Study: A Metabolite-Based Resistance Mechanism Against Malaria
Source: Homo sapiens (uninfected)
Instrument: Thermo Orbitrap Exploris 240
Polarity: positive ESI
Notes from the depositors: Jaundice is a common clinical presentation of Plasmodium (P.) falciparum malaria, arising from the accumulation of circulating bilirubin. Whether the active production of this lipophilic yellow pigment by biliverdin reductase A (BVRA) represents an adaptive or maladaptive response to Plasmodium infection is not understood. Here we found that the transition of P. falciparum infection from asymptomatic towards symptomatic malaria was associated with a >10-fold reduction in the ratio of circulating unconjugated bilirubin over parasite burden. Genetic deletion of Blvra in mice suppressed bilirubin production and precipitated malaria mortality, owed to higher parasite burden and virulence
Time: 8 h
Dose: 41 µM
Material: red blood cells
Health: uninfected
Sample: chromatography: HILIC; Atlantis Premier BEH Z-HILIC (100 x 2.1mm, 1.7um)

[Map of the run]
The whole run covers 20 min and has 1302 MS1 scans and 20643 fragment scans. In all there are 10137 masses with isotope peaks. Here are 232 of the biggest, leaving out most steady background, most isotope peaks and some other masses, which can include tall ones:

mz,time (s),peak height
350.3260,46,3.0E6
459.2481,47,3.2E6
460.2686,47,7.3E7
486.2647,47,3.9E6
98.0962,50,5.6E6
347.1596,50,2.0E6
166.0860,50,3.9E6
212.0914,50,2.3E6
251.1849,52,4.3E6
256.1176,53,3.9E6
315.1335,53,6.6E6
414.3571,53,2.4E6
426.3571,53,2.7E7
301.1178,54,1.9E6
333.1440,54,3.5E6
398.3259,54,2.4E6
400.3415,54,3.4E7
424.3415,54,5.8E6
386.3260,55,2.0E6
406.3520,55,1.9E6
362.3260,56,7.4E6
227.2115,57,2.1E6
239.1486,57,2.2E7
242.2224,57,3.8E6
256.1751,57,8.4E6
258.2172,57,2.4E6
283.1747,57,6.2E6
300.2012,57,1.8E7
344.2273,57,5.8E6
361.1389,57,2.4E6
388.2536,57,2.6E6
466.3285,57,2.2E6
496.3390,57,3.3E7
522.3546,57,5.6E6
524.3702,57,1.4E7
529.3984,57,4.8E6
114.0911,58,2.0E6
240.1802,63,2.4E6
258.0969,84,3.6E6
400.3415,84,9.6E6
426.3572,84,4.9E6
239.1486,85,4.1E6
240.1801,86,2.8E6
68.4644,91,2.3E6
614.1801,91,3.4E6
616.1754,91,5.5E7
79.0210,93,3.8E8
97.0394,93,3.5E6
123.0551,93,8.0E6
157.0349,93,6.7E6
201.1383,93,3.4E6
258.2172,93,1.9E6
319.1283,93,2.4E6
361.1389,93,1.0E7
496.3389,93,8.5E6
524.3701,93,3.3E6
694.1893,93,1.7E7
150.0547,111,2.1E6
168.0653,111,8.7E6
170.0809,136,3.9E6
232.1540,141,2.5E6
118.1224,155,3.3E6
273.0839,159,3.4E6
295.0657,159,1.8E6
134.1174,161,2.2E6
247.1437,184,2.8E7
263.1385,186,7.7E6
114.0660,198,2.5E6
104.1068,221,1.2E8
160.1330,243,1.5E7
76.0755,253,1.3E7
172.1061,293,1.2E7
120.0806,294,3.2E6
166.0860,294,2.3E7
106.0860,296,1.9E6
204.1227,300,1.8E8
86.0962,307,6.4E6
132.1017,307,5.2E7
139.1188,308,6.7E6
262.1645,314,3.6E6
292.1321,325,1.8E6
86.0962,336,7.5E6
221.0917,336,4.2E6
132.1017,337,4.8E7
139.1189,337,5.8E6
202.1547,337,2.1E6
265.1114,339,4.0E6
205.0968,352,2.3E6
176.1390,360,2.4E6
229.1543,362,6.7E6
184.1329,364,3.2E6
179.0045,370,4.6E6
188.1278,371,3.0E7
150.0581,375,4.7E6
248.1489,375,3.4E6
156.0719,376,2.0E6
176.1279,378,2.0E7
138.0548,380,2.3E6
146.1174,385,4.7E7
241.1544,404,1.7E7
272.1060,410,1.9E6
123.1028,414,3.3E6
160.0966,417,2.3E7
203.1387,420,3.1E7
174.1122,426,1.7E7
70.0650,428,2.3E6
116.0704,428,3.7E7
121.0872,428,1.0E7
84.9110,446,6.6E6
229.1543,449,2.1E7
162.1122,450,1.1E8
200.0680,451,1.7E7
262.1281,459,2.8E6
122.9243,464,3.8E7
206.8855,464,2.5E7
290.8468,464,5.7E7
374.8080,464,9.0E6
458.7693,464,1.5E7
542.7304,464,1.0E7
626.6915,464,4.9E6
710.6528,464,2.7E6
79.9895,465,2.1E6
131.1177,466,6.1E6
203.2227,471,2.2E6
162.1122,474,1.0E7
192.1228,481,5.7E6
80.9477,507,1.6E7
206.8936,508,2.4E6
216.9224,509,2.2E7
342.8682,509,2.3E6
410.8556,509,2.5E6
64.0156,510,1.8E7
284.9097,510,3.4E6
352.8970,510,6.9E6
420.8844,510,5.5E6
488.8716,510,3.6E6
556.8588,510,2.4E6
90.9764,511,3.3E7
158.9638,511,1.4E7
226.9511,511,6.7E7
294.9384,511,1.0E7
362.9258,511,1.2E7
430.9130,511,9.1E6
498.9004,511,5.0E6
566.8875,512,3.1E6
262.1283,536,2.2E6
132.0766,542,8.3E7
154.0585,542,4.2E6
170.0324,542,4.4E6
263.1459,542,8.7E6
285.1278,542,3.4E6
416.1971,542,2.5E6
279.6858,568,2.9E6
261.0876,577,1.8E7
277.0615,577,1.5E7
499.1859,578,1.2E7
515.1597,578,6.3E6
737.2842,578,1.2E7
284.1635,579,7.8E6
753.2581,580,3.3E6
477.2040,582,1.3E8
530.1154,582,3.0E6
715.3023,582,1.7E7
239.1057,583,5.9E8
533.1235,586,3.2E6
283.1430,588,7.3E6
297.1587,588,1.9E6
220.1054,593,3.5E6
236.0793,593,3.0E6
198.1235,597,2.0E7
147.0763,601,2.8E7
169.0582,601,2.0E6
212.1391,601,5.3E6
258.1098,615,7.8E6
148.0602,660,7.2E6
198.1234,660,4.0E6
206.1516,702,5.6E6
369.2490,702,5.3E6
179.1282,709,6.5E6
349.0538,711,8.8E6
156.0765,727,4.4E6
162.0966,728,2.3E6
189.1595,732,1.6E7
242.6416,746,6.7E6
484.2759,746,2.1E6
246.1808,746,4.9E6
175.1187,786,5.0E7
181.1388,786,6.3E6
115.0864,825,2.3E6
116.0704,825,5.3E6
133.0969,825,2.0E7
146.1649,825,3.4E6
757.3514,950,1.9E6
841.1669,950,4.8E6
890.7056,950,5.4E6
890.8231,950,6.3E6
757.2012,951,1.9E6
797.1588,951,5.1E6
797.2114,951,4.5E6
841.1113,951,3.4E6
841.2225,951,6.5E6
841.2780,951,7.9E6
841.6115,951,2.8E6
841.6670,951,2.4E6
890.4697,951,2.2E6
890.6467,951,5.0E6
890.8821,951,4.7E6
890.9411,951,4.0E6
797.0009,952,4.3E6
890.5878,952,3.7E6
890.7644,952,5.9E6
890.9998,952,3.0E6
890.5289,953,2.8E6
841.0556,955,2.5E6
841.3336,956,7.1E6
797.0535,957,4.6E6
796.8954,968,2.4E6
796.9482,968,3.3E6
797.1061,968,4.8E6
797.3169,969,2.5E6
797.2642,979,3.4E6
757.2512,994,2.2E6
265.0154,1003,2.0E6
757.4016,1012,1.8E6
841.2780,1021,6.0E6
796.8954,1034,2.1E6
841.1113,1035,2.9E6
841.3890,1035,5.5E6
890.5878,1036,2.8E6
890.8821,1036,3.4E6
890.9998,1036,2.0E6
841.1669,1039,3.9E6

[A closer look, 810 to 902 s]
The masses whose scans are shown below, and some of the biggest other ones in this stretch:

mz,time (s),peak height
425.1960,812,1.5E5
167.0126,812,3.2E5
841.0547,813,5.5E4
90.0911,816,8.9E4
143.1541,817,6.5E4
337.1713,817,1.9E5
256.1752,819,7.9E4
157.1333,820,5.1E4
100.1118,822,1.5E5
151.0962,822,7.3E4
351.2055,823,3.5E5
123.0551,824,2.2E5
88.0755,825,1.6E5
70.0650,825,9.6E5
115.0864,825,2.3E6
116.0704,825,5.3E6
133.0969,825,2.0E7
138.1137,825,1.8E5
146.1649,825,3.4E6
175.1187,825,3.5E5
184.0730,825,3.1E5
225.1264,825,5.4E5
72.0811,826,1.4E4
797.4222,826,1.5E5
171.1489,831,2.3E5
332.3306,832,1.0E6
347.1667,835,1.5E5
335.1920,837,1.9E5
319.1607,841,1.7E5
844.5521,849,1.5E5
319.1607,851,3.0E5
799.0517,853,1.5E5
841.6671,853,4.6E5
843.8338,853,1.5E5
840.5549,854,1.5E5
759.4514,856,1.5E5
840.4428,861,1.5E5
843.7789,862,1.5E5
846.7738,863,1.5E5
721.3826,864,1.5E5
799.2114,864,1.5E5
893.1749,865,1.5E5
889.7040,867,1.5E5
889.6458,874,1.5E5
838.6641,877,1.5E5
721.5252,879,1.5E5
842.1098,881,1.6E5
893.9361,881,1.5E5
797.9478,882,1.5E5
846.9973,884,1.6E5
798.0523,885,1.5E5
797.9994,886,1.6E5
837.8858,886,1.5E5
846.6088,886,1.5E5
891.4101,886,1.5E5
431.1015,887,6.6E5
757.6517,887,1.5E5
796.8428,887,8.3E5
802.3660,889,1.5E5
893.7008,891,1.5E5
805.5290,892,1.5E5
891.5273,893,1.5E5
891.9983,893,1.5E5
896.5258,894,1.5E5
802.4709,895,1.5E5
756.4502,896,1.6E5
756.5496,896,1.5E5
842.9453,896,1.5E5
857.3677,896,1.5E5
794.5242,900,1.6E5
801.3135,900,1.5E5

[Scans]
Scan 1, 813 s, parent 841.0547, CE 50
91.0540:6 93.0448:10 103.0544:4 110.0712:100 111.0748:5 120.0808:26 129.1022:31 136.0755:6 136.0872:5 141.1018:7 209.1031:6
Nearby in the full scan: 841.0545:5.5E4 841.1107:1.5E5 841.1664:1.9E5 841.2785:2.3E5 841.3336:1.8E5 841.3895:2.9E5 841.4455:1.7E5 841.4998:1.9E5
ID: Fragments with one fitting formula: 141.1018 C7H13N2O+, 136.0755 C8H10NO+, 129.1022 C6H13N2O+, 120.0808 C8H10N+, 110.0712 C5H8N3+, 93.0448 C5H5N2+, 91.0540 C7H7+. No formula scored well. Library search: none. The spectrum may be mixed.

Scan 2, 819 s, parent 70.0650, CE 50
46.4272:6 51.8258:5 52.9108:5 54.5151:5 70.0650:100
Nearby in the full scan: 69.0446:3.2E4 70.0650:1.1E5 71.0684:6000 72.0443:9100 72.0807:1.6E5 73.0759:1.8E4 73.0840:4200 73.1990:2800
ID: Ion formula C4H8N+; adduct and structure open. A better scan would help confirm this.

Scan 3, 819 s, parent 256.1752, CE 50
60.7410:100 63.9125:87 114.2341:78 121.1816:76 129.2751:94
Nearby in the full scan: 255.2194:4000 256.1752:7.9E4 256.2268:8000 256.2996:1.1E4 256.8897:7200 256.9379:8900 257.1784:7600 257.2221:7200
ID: Best ion formula, uncertain: C10H26NO6+. This ion alone may not settle the call. Much of the strong signal is not assigned to this ion.

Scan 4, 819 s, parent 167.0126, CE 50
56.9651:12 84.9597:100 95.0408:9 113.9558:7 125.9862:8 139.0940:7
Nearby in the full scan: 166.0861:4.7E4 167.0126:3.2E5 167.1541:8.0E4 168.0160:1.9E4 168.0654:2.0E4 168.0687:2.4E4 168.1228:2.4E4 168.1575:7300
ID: Likely calcium adduct ion: CaC5H7N2O2+.

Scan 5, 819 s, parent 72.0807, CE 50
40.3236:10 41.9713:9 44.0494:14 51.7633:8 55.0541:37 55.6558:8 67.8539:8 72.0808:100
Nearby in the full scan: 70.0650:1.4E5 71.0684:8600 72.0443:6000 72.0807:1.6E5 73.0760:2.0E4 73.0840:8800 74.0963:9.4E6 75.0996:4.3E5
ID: C4H10N+; most likely C4H9N as [M+H]+. No structure assigned.
Assigned peaks:
  44.0494 = C2H6N+ (C2H4 lost)
  55.0541 = C4H7+ (NH3 lost)
  72.0808 = precursor

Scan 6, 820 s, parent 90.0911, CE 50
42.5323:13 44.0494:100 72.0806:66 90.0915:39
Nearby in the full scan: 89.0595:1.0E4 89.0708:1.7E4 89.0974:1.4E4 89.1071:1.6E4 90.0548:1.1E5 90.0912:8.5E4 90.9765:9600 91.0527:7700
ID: C4H12NO+; most likely C4H11NO as [M+H]+. No structure assigned. The spectrum may be mixed.
Possible structures for C4H11NO [M+H]+ (probability):
  Dimethylethanolamine, CN(C)CCO: 33%
  2-(ethylamino)ethanol, CCNCCO: 27%
  something else: 40%
Assigned peaks:
  44.0494 = C2H6N+ (C2H6O lost)
  72.0806 = C4H10N+ (H2O lost)
  90.0915 = precursor

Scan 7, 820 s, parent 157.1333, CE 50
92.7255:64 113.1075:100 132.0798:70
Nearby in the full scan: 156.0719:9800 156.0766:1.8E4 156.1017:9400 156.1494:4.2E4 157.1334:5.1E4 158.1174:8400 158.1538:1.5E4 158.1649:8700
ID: Ion formula C8H17N2O+; adduct and structure open. A better scan would help confirm this. Much of the strong signal is not assigned to this ion.

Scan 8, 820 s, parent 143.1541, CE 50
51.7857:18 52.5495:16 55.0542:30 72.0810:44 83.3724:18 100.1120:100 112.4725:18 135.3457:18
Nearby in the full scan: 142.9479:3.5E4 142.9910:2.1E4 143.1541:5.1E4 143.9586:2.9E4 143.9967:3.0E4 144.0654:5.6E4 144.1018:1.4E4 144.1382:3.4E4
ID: Ion formula C8H19N2+; adduct and structure open. The spectrum may be mixed.
Assigned peaks:
  55.0542 = C4H7+ (C4H12N2 lost)
  72.0810 = C4H10N+ (C4H9N lost)
  100.1120 = C6H14N+ (C2H5N lost)

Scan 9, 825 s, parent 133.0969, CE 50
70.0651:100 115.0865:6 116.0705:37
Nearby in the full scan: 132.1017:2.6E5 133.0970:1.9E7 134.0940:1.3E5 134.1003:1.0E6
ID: Likely Ornithine, NCCCC(N)C(=O)O (C5H12N2O2, [M+H]+).
Possible structures for C5H12N2O2 [M+H]+ (probability):
  Ornithine, NCCCC(N)C(=O)O: 83%
  something else: 17%
Assigned peaks:
  70.0651 = C4H8N+ (CH5NO2 lost)
  115.0865 = C5H11N2O+ (H2O lost)
  116.0705 = C5H10NO2+ (NH3 lost)

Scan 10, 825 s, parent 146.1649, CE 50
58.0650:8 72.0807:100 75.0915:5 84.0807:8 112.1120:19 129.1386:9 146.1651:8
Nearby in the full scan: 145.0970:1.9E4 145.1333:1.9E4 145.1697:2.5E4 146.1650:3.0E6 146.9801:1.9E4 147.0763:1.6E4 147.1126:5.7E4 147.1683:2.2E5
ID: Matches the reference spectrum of spermidine. Formula C7H19N3, ion [M+H]+, structure C(N)CCNCCCCN. Stereochemistry is not determined.
Assigned peaks:
  58.0650 = C3H8N+ (C4H12N2 lost)
  72.0807 = C4H10N+ (*CCCCN)
  75.0915 = C3H11N2+ (C4H9N lost)
  129.1386 = C7H17N2+ (NH3 lost)
  146.1651 = precursor

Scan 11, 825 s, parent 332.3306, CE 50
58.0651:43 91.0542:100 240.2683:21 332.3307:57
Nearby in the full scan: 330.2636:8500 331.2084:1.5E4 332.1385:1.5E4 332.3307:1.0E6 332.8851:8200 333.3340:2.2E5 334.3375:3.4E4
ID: [M]+ of C23H42N: Benzyl-dimethyl-tetradecylammonium, CCCCCCCCCCCCCC[N+](C)(C)Cc1ccccc1, or an isomer much like it.
Assigned peaks:
  58.0651 = C3H8N+
  91.0542 = C7H7+
  240.2683 = C16H34N+ (C7H8 lost)
  332.3307 = precursor

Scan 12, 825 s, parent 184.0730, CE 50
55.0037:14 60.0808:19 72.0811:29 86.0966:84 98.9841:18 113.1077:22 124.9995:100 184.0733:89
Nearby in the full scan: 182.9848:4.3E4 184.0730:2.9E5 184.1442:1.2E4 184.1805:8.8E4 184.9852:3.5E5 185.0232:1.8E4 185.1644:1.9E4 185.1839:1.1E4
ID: Ion formula C5H15NO4P+; adduct and structure open.
Assigned peaks:
  60.0808 = C3H10N+ (C2H5O4P lost)
  72.0811 = C4H10N+ (CH5O4P lost)
  86.0966 = C5H12N+ (H3PO4 lost)
  98.9841 = H4O4P+ (C5H11N lost)
  124.9995 = C2H6O4P+ (C3H9N lost)
  184.0733 = precursor

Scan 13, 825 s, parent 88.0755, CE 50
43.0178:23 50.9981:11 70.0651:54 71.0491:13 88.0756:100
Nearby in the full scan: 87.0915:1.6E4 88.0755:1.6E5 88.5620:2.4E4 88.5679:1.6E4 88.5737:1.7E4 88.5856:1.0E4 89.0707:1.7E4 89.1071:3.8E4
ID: C4H10NO+; most likely C4H9NO as [M+H]+. No structure assigned.
Possible structures for C4H9NO [M+H]+ (probability):
  3-aminobutan-2-one, CC(=O)C(C)N: 12%
  4-iminobutan-2-ol, CC(O)CC=N: 3%
  something else: 85%
Assigned peaks:
  43.0178 = C2H3O+ (C2H7N lost)
  70.0651 = C4H8N+ (H2O lost)
  71.0491 = C4H7O+ (NH3 lost)
  88.0756 = precursor

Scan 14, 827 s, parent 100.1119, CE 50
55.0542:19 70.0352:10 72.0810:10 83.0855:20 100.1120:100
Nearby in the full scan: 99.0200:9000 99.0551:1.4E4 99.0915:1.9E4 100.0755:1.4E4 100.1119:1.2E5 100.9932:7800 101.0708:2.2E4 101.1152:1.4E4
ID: C6H14N+; most likely C6H13N as [M+H]+. No structure assigned.
Possible structures for C6H13N [M+H]+ (probability):
  CC1CCCCN1: 16%
  Cyclohexylamine, NC1CCCCC1: 13%
  Hexamethyleneimine, C1CCCNCC1: 4%
  something else: 67%
Assigned peaks:
  55.0542 = C4H7+ (C2H7N lost)
  72.0810 = C4H10N+ (C2H4 lost)
  83.0855 = C6H11+ (NH3 lost)
  100.1120 = precursor

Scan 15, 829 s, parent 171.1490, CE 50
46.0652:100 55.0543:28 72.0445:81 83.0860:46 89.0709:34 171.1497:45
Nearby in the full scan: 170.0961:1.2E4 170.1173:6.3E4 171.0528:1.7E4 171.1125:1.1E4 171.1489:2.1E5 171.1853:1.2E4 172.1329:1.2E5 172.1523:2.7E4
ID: 3-Cyclohexyl-1,1-dimethylurea, CN(C)C(=O)NC1CCCCC1; C9H18N2O, [M+H]+. No standard was run.
Possible structures for C9H18N2O [M+H]+ (probability):
  3-Cyclohexyl-1,1-dimethylurea, CN(C)C(=O)NC1CCCCC1: 92%
  something else: 8%
Assigned peaks:
  46.0652 = C2H8N+ (C7H11NO lost)
  55.0543 = C4H7+ (C5H12N2O lost)
  72.0445 = C3H6NO+ (C6H13N lost)
  83.0860 = C6H11+ (*C1CCCCC1)
  89.0709 = C3H9N2O+ (C6H10 lost)
  171.1497 = precursor

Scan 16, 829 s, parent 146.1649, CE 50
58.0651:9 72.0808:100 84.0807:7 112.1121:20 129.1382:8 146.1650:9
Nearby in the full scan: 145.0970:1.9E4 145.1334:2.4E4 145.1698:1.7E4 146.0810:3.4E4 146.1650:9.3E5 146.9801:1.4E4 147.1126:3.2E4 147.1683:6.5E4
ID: Neutral formula C7H19N3 ([M+H]+); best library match spermidine, SMILES NCCCCNCCCN.
Assigned peaks:
  58.0651 = C3H8N+ (C4H12N2 lost)
  72.0808 = C4H10N+ (*CCCCN)
  129.1382 = C7H17N2+ (NH3 lost)
  146.1650 = precursor

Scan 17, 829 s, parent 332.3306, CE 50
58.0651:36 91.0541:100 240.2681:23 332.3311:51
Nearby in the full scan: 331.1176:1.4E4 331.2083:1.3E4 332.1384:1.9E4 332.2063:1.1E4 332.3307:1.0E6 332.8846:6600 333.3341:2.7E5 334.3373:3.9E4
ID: Ion formula C23H42N+; adduct and structure open.
Assigned peaks:
  58.0651 = C3H8N+
  91.0541 = C7H7+
  240.2681 = C16H34N+ (C7H8 lost)
  332.3311 = precursor

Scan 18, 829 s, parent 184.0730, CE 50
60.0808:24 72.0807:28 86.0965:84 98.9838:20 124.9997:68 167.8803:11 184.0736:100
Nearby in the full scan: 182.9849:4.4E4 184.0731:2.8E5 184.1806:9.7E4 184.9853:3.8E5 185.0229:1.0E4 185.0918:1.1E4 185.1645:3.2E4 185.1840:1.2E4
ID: Ion formula C5H15NO4P+; adduct and structure open.
Assigned peaks:
  60.0808 = C3H10N+ (C2H5O4P lost)
  72.0807 = C4H10N+ (CH5O4P lost)
  86.0965 = C5H12N+ (H3PO4 lost)
  98.9838 = H4O4P+ (C5H11N lost)
  124.9997 = C2H6O4P+ (C3H9N lost)
  184.0736 = precursor

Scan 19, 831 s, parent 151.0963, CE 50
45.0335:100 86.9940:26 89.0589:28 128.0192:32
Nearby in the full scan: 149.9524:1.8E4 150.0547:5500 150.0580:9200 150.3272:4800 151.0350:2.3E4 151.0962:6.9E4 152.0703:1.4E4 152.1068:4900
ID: C6H15O4+; most likely C6H14O4 as [M+H]+. No structure assigned.
Possible structures for C6H14O4 [M+H]+ (probability):
  Triethylene glycol, OCCOCCOCCO: 38%
  something else: 62%
Assigned peaks:
  45.0335 = C2H5O+ (C4H10O3 lost)
  89.0589 = C4H9O2+ (C2H6O2 lost)

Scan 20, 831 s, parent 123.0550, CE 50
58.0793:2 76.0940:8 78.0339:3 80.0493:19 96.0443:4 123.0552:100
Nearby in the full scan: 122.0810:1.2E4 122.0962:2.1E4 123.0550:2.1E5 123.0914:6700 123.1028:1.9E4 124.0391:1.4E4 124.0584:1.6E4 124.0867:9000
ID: C6H7N2O+; most likely C6H6N2O as [M+H]+. No structure assigned.
Possible structures for C6H6N2O [M+H]+ (probability):
  Nicotinamide, NC(=O)c1cccnc1: 49%
  Isonicotinamide, NC(=O)c1ccncc1: 13%
  something else: 38%
Assigned peaks:
  78.0339 = C5H4N+ (CH3NO lost)
  80.0493 = C5H6N+ (HNCO lost)
  96.0443 = C5H6NO+ (HCN lost)
  123.0552 = precursor

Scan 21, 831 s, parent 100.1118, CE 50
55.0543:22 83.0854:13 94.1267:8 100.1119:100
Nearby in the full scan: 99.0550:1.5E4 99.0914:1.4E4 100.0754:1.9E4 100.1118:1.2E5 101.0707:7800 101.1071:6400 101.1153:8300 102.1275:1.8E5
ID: Ion formula C6H14N+; adduct and structure open.
Assigned peaks:
  55.0543 = C4H7+ (C2H7N lost)
  83.0854 = C6H11+ (NH3 lost)
  100.1119 = precursor

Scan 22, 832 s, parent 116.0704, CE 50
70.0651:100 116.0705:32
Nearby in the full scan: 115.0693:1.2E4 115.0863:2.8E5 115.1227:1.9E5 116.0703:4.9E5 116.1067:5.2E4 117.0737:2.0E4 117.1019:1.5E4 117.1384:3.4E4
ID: Appears at about the same time as scan 9, and together they fit one molecule, C5H12N2O2, as [M+H]+ there and [M+H-NH3]+ here. The ion is then C5H10NO2+.
Assigned peaks:
  70.0651 = C4H8N+ (CH2O2 lost)
  116.0705 = precursor

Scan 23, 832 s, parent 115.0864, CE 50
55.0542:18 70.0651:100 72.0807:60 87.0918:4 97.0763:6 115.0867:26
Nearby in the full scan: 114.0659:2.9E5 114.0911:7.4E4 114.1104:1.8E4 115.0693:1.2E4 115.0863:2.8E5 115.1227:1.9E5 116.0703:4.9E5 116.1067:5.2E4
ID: Elutes with scan 9, and together they fit one molecule, C5H12N2O2, as [M+H]+ there and [M+H-H2O]+ here. The ion is then C5H11N2O+.
Possible structures (probability):
  3-aminopiperidin-2-one, NC1CCCNC1=O as [M+H]+: 46%
  Ornithine, NCCCC(N)C(=O)O as [M+H-H2O]+: 18%
  something else: 36%
Assigned peaks:
  55.0542 = C4H7+ (CH4N2O lost)
  70.0651 = C4H8N+ (CH3NO lost)
  72.0807 = C4H10N+ (HNCO lost)
  87.0918 = C4H11N2+ (CO lost)
  97.0763 = C5H9N2+ (H2O lost)
  115.0867 = precursor

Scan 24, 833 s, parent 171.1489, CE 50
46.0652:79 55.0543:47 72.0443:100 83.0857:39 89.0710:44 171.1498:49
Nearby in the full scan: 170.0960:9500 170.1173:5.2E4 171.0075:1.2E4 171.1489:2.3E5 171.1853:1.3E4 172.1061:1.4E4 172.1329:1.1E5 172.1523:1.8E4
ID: 3-Cyclohexyl-1,1-dimethylurea, CN(C)C(=O)NC1CCCCC1; C9H18N2O, [M+H]+. No standard was run. Likely class: Organic carbonic acids and derivatives.
Possible structures for C9H18N2O [M+H]+ (probability):
  3-Cyclohexyl-1,1-dimethylurea, CN(C)C(=O)NC1CCCCC1: 92%
  something else: 8%
Assigned peaks:
  46.0652 = C2H8N+ (C7H11NO lost)
  55.0543 = C4H7+ (C5H12N2O lost)
  72.0443 = C3H6NO+ (C6H13N lost)
  83.0857 = C6H11+ (*C1CCCCC1)
  89.0710 = C3H9N2O+ (C6H10 lost)
  171.1498 = precursor

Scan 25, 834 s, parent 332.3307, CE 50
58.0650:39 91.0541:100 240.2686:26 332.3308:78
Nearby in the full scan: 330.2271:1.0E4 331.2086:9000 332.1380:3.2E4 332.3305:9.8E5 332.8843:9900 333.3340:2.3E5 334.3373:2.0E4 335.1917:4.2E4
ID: [M]+ of C23H42N: Benzyl-dimethyl-tetradecylammonium, CCCCCCCCCCCCCC[N+](C)(C)Cc1ccccc1, or an isomer much like it.
Assigned peaks:
  58.0650 = C3H8N+
  91.0541 = C7H7+
  240.2686 = C16H34N+ (C7H8 lost)
  332.3308 = precursor

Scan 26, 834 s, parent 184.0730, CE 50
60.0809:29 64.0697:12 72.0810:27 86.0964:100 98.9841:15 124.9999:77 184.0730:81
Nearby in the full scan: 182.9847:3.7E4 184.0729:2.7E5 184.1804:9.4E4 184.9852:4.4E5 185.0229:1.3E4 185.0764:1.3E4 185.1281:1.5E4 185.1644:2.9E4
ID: Ion formula C5H15NO4P+; adduct and structure open.
Assigned peaks:
  60.0809 = C3H10N+ (C2H5O4P lost)
  72.0810 = C4H10N+ (CH5O4P lost)
  86.0964 = C5H12N+ (H3PO4 lost)
  98.9841 = H4O4P+ (C5H11N lost)
  124.9999 = C2H6O4P+ (C3H9N lost)
  184.0730 = precursor

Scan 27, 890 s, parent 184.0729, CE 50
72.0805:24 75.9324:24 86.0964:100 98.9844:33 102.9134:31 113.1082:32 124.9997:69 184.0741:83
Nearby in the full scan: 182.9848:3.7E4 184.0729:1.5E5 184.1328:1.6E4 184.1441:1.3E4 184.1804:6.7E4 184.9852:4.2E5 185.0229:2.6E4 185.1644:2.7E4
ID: Phosphocholine, C[N+](C)(C)CCOP(=O)([O-])O; C5H15NO4P, [M]+. No standard was run.
Possible structures for C5H14NO4P [M]+ (probability):
  Phosphocholine, C[N+](C)(C)CCOP(=O)([O-])O: 92%
  something else: 8%
Assigned peaks:
  72.0805 = C4H10N+ (CH5O4P lost)
  86.0964 = C5H12N+ (H3PO4 lost)
  98.9844 = H4O4P+ (C5H11N lost)
  124.9997 = C2H6O4P+ (C3H9N lost)
  184.0741 = precursor

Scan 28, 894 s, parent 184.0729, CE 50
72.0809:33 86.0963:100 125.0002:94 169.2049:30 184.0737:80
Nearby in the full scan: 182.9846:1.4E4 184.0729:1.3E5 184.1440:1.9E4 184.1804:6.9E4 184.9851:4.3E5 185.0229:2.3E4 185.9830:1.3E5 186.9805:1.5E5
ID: Ion formula C5H15NO4P+; adduct and structure open.
Assigned peaks:
  72.0809 = C4H10N+ (CH5O4P lost)
  86.0963 = C5H12N+ (H3PO4 lost)
  125.0002 = C2H6O4P+ (C3H9N lost)
  184.0737 = precursor

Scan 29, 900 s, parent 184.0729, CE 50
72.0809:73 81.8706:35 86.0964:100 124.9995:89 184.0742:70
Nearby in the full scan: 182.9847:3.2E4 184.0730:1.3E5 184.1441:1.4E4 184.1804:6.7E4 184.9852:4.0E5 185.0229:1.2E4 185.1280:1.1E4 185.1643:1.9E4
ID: Ion formula C5H15NO4P+; adduct and structure open.
Assigned peaks:
  72.0809 = C4H10N+ (CH5O4P lost)
  86.0964 = C5H12N+ (H3PO4 lost)
  124.9995 = C2H6O4P+ (C3H9N lost)
  184.0742 = precursor

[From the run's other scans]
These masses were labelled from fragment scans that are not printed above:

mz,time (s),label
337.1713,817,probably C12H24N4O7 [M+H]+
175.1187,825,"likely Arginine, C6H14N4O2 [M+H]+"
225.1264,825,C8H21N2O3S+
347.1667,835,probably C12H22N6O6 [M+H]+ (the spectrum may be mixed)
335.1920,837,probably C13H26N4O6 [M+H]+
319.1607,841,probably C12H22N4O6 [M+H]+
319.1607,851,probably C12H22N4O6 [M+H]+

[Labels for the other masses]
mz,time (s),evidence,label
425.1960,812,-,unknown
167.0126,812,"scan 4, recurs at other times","probably a calcium adduct ion (perhaps background, or a peak's tail)"
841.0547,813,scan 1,unknown
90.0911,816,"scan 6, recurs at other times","probably C4H11NO [M+H]+ (the spectrum may be mixed) (perhaps background, or a peak's tail)"
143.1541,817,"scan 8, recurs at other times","C8H19N2+ (the spectrum may be mixed) (perhaps background, or a peak's tail)"
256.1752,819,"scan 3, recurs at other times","tentatively C10H26NO6+ (the spectrum may be mixed) (perhaps background, or a peak's tail)"
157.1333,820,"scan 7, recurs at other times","probably C8H17N2O+ (the spectrum may be mixed) (perhaps background, or a peak's tail)"
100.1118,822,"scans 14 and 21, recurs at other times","probably C6H13N [M+H]+ (perhaps background, or a peak's tail)"
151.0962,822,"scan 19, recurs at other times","probably C6H14O4 [M+H]+ (perhaps background, or a peak's tail)"
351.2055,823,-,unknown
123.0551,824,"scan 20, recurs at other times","probably C6H6N2O [M+H]+ (perhaps background, or a peak's tail)"
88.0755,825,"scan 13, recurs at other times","probably C4H9NO [M+H]+ (perhaps background, or a peak's tail)"
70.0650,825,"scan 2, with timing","C4H8N+, probably an in-source fragment of the molecule that gives 133.0969 (likely Ornithine)"
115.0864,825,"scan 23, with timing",probably [M+H-H2O]+ of the molecule that gives 133.0969 (likely Ornithine)
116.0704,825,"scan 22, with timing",probably [M+H-NH3]+ of the molecule that gives 133.0969 (likely Ornithine)
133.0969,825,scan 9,"likely Ornithine, C5H12N2O2 [M+H]+"
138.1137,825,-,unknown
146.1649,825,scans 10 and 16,"putatively spermidine, C7H19N3 [M+H]+"
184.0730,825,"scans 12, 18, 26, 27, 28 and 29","Phosphocholine, C5H15NO4P [M]+"
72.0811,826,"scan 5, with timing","C4H10N+, probably an in-source fragment of the molecule that gives 146.1649 (putatively spermidine)"
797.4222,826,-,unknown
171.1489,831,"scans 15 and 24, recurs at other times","3-Cyclohexyl-1,1-dimethylurea, C9H18N2O [M+H]+ (perhaps background, or a peak's tail)"
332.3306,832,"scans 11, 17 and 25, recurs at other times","Benzyl-dimethyl-tetradecylammonium or an isomer, C23H42N [M]+, usually a lab contaminant (perhaps background, or a peak's tail)"
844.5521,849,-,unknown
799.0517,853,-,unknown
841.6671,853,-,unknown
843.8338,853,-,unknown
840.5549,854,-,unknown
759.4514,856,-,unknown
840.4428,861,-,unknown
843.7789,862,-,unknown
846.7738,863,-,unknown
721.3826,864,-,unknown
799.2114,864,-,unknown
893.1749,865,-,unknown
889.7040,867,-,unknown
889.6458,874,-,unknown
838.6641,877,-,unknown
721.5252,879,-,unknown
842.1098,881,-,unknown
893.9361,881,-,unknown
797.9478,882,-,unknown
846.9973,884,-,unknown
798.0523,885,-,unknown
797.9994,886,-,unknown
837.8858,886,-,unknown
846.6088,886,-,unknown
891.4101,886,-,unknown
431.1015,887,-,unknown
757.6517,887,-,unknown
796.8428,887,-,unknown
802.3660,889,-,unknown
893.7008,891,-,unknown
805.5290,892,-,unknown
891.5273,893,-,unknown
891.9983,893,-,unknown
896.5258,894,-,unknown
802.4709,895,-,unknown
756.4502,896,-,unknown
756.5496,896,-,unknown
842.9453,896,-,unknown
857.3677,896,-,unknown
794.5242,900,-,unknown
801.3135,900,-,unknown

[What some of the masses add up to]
- At 825 s, 4 masses probably come from one molecule, likely Ornithine (C5H12N2O2): 133.0969 [M+H]+, 115.0864 [M+H-H2O]+, 116.0704 [M+H-NH3]+ and 70.0650 fragment.
- At 825 s, 2 masses probably come from one molecule, putatively spermidine (C7H19N3): 146.1649 [M+H]+ and 72.0811 fragment.